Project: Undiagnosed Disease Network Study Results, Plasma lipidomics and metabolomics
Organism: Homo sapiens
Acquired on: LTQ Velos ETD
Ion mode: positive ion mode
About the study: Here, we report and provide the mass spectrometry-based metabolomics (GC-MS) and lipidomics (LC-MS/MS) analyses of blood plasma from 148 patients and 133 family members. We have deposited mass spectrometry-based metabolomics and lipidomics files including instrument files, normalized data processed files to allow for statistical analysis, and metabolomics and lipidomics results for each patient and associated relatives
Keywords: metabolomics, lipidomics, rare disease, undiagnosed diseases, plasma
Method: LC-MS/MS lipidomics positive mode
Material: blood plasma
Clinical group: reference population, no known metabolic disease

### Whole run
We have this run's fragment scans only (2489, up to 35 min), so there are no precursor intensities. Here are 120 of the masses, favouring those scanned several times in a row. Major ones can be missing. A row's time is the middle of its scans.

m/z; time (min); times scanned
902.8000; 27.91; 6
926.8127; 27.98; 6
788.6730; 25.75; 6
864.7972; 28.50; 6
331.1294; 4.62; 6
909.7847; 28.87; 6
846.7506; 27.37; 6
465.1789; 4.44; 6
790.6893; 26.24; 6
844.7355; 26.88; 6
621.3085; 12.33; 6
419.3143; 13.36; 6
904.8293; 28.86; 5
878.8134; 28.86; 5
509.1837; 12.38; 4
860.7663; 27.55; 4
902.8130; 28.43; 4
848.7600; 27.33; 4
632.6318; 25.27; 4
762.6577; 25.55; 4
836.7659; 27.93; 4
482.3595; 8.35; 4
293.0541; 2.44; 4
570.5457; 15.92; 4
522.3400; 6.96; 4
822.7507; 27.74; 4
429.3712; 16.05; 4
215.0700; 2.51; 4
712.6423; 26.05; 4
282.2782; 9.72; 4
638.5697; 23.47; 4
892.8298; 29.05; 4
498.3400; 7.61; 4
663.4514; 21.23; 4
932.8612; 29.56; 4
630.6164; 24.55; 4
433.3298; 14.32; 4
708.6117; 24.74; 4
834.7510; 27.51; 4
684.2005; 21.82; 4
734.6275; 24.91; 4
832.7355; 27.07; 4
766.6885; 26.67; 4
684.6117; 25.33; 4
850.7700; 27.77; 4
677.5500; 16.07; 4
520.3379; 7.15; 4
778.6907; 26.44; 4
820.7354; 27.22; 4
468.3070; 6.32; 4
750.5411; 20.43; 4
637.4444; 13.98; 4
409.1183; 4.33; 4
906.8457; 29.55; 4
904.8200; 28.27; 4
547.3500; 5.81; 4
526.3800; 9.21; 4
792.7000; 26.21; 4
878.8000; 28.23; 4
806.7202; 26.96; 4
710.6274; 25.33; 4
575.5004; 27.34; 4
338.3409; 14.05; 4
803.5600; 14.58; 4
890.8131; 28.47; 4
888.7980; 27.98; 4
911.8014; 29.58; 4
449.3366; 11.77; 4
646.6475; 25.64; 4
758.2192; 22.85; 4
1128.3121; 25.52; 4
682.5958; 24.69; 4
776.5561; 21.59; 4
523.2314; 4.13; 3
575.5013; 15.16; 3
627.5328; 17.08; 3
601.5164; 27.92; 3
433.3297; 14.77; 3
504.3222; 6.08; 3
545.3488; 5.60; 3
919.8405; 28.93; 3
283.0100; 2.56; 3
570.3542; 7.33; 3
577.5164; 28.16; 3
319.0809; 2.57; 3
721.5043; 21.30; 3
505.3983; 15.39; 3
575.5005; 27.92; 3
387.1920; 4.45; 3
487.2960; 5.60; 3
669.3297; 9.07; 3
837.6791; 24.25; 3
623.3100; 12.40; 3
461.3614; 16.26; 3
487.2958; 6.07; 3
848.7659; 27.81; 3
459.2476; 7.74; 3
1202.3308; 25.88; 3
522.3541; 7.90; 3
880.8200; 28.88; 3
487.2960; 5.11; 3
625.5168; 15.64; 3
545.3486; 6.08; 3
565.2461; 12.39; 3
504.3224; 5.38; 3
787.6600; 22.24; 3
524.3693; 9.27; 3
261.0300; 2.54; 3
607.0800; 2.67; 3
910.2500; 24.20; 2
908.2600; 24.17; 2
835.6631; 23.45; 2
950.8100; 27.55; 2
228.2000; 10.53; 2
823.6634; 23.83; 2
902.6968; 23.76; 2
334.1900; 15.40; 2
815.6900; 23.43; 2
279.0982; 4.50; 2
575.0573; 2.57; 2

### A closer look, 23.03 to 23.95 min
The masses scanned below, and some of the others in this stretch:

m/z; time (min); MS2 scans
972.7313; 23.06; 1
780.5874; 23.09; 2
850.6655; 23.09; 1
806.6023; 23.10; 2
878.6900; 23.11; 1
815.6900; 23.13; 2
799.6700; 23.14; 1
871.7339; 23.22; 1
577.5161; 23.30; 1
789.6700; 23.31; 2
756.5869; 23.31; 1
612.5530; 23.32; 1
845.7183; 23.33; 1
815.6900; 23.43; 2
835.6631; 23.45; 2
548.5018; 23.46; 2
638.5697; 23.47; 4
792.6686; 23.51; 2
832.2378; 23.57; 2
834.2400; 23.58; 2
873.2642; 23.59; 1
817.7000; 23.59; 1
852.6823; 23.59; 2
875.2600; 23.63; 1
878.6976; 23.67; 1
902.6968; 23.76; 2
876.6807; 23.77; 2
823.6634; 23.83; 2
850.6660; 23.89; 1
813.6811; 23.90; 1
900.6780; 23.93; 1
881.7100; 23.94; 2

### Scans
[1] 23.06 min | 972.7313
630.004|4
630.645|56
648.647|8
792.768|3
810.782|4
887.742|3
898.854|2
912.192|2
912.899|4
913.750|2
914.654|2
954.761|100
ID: Tentative composition C54H102NO13+. A better scan would help confirm this. Some main peaks are unassigned, so the spectrum may be mixed.

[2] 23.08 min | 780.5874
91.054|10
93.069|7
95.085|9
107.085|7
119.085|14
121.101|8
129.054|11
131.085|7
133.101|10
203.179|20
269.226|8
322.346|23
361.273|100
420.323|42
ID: Composition C45H83NO7P+; not identified further. Likely class: Glycerophospholipids.
Peak assignments:
  m/z 361.273 C23H37O3+
  m/z 322.346 C22H44N+
  m/z 269.226 C20H29+
  m/z 203.179 C15H23+
  m/z 133.101 C10H13+
  m/z 131.085 C10H11+
  m/z 129.054 C6H9O3+
  m/z 121.101 C9H13+
  m/z 119.085 C9H11+
  m/z 107.085 C8H11+
  m/z 95.085 C7H11+
  m/z 93.069 C7H9+
  m/z 91.054 C7H7+

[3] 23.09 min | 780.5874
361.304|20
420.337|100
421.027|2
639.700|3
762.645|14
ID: Tentative composition C45H83NO7P+.

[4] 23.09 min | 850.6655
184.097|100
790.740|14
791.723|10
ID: Tentative composition C50H93NO7P+. A better scan would help confirm this.
Peak assignments:
  m/z 184.097 C9H14NO3+

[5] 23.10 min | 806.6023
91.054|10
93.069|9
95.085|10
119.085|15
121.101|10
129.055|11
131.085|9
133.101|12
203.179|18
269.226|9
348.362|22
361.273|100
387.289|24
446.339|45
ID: Composition C47H85NO7P+; not identified further. Likely class: Glycerophospholipids.
Peak assignments:
  m/z 446.339 C24H49NO4P+
  m/z 387.289 C25H39O3+
  m/z 361.273 C23H37O3+
  m/z 348.362 C24H46N+
  m/z 269.226 C20H29+
  m/z 203.179 C15H23+
  m/z 133.101 C10H13+
  m/z 131.085 C10H11+
  m/z 129.055 C6H9O3+
  m/z 121.101 C9H13+
  m/z 119.085 C9H11+
  m/z 95.085 C7H11+
  m/z 93.069 C7H9+
  m/z 91.054 C7H7+

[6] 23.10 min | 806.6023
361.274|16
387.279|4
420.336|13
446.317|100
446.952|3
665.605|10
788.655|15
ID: Composition C47H85NO7P+; not identified further. Likely class: Glycerophospholipids. A better scan would help confirm this.
Peak assignments:
  m/z 361.274 C23H37O3+

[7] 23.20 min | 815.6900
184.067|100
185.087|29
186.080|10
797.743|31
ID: Tentative composition C47H94N2O6P+. What was isolated is the M+2 isotope of that ion.

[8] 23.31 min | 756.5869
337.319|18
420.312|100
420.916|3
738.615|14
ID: Composition C43H83NO7P+; not identified further. A better scan would help confirm this.

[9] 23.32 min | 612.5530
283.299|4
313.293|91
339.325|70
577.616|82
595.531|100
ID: Tentative composition C37H74NO5+. A better scan would help confirm this.

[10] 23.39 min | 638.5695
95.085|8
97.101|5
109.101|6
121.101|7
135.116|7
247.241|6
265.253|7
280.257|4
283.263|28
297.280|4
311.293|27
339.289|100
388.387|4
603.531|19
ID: DG 18:1_18:1, C39H72O5, [M+NH4]+; diacylglycerol by its class-specific fragments. Double-bond positions are not determined.
Peak assignments:
  m/z 603.531 C39H71O4+ (loss of H2O + NH3)
  m/z 339.289 C21H39O3+
  m/z 311.293 C20H39O2+
  m/z 283.263 C18H35O2+
  m/z 247.241 C18H31+
  m/z 135.116 C10H15+
  m/z 121.101 C9H13+
  m/z 109.101 C8H13+
  m/z 97.101 C7H13+
  m/z 95.085 C7H11+

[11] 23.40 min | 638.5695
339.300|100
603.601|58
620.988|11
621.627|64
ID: Composition C39H76NO5+; not identified further. A better scan would help confirm this. Some main peaks are unassigned, so the spectrum may be mixed.

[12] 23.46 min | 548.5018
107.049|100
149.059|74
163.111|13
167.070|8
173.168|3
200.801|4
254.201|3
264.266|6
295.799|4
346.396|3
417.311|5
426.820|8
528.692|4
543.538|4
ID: Likely Irganox 1076, CCCCCCCCCCCCCCCCCCOC(=O)CCc1cc(C(C)(C)C)c(O)c(C(C)(C)C)c1 or a close isomer (C35H62O3, [M+NH4]+). Likely class: Fatty Acyls. A better scan would help confirm this.
Peak assignments:
  m/z 167.070 C9H11O3+
  m/z 163.111 C11H15O+
  m/z 149.059 C9H9O2+
  m/z 107.049 C7H7O+
Structure candidates for C35H62O3 [M+NH4]+, most likely first:
  Irganox 1076, CCCCCCCCCCCCCCCCCCOC(=O)CCc1cc(C(C)(C)C)c(O)c(C(C)(C)C)c1: 0.35
  docosyl 3-(3-tert-butyl-4-hydroxyphenyl)propanoate, CCCCCCCCCCCCCCCCCCCCCCOC(=O)CCc1ccc(O)c(C(C)(C)C)c1: 0.11
  hexacosyl 3-(4-hydroxyphenyl)propanoate, CCCCCCCCCCCCCCCCCCCCCCCCCCOC(=O)CCc1ccc(O)cc1: 0.06
  CCCCCCCCCCCCCCC(CCC)OC(=O)CCc1cc(C(C)(C)C)c(O)c(C(C)(C)C)c1: 0.04
  CCCCCCCCCCCC(CCCCCC)OC(=O)CCc1cc(C(C)(C)C)c(O)c(C(C)(C)C)c1: 0.03
  something else: 0.41

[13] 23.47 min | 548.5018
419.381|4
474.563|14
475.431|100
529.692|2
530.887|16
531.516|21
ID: Composition C35H66NO3+; not identified further. A better scan would help confirm this. Some main peaks are unassigned, so the spectrum may be mixed.

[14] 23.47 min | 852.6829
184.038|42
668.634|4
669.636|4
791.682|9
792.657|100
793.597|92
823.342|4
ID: Tentative composition C50H95NO7P+. A better scan would help confirm this.

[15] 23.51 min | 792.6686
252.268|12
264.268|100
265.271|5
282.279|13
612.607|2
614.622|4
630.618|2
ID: Likely the lipid HexCer 42:2;O2 (C48H91NO8, [M+H-H2O]+).
Peak assignments:
  m/z 614.622 C42H80NO+ (loss of C6H10O6)
  m/z 282.279 C18H36NO+
  m/z 264.268 C18H34N+
  m/z 252.268 C17H34N+

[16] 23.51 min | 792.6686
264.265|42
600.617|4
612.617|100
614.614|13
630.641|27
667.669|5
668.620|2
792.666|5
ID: Likely the lipid HexCer 42:2;O2 (C48H91NO8, [M+H-H2O]+). A better scan would help confirm this.
Peak assignments:
  m/z 792.666 C48H90NO7+ (precursor)
  m/z 612.617 C43H80O+•

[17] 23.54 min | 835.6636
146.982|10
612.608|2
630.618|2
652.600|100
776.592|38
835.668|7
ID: [M+Na]+ of SM 42:2;O2, C47H93N2O6P.
Peak assignments:
  m/z 835.668 C47H93N2NaO6P+ (precursor)
  m/z 776.592 C44H84NNaO6P+ (loss of C3H9N)
  m/z 146.982 C2H5NaO4P+

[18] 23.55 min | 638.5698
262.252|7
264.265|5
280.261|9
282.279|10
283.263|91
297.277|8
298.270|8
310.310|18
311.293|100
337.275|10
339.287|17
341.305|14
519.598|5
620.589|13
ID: C39H76NO5+; most likely C39H72O5 as [M+NH4]+. No structure assigned. Likely class: Glycerolipids.
Peak assignments:
  m/z 341.305 C21H41O3+
  m/z 339.287 C21H39O3+
  m/z 311.293 C20H39O2+
  m/z 310.310 C20H40NO+
  m/z 297.277 C19H37O2+
  m/z 283.263 C18H35O2+
  m/z 282.279 C18H36NO+
  m/z 262.252 C18H32N+

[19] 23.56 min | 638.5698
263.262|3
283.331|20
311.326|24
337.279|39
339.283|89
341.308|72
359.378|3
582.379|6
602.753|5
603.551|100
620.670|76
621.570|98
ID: Composition C39H76NO5+; not identified further.

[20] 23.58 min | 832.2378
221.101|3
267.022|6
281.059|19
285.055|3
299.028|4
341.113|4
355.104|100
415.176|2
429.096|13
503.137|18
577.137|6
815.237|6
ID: Likely siloxane background ion. A better scan would help confirm this.

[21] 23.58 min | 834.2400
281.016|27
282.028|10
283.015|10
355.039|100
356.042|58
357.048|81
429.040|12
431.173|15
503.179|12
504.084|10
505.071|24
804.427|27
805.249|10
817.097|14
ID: Likely siloxane background ion. A better scan would help confirm this.

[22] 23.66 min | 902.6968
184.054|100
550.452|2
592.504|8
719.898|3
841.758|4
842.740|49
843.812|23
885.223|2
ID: Tentative composition C54H97NO7P+. A better scan would help confirm this.

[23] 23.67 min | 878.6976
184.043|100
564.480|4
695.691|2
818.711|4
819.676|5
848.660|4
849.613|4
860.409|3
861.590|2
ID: Tentative composition C52H97NO7P+. A better scan would help confirm this.

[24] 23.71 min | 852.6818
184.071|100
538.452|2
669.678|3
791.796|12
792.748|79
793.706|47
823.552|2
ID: [M+H]+ of PC O-42:4, C50H94NO7P (rule-based lipid annotation).

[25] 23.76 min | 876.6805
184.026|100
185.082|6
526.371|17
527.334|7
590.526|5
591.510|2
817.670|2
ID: Tentative composition C52H95NO7P+. A better scan would help confirm this. Some main peaks are unassigned, so the spectrum may be mixed.

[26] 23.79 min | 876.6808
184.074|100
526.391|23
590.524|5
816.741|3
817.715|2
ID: C52H95NO7P+; most likely C52H94NO7P as [M+H]+. No structure assigned. Likely class: Glycerophospholipids.
Peak assignments:
  m/z 590.524 C34H73NO4P+

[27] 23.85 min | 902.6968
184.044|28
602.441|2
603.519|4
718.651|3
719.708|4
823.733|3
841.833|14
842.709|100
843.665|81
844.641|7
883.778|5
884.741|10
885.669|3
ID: Tentative composition C54H97NO7P+. A better scan would help confirm this.

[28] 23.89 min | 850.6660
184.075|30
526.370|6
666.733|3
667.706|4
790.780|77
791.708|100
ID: Tentative composition C50H93NO7P+. A better scan would help confirm this.

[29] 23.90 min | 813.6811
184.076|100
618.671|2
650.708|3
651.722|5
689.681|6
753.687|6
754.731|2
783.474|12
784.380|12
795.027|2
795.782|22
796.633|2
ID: [M+H]+ of SM 42:2;O2, C47H93N2O6P.
Peak assignments:
  m/z 184.076 C12H10NO+

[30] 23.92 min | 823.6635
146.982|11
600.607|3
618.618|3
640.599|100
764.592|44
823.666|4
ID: C46H93N2NaO6P+; most likely C46H93N2O6P as [M+Na]+. No structure assigned. Likely class: Sphingolipids.
Peak assignments:
  m/z 823.666 C46H93N2NaO6P+ (precursor)
  m/z 764.592 C43H84NNaO6P+ (loss of C3H9N)
  m/z 146.982 C2H5NaO4P+

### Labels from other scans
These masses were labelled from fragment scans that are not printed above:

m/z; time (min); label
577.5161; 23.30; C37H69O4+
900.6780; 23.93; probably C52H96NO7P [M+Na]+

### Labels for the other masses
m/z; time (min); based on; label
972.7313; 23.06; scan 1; tentatively C54H102NO13+ (the spectrum may be mixed)
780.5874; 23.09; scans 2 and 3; C45H83NO7P+
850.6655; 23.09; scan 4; tentatively C50H93NO7P+
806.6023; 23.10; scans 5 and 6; C47H85NO7P+
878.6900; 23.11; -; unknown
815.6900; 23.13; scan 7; perhaps an isotope peak of C47H94N2O6P+
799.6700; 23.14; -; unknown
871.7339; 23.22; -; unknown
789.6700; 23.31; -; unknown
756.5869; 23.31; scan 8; probably C43H83NO7P+
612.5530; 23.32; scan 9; tentatively C37H74NO5+
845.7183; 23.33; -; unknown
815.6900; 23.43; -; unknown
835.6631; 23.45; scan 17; SM 42:2;O2, C47H93N2O6P [M+Na]+
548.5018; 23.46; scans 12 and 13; likely Irganox 1076 or an isomer, C35H62O3 [M+NH4]+, usually a lab contaminant
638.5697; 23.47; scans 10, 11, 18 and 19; DG 18:1_18:1, C39H72O5 [M+NH4]+
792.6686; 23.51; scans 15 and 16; likely HexCer 42:2;O2, C48H91NO8 [M+H-H2O]+
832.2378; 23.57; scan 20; probably a siloxane background ion
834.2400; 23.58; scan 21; probably a siloxane background ion
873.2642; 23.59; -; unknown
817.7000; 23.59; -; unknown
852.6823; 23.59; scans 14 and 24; PC O-42:4, C50H94NO7P [M+H]+
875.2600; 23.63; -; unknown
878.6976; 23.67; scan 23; tentatively C52H97NO7P+
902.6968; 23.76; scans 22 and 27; tentatively C54H97NO7P+
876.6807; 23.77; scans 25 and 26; probably C52H94NO7P [M+H]+
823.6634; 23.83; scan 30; probably C46H93N2O6P [M+Na]+
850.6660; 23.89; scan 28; tentatively C50H93NO7P+
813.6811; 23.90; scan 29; SM 42:2;O2, C47H93N2O6P [M+H]+
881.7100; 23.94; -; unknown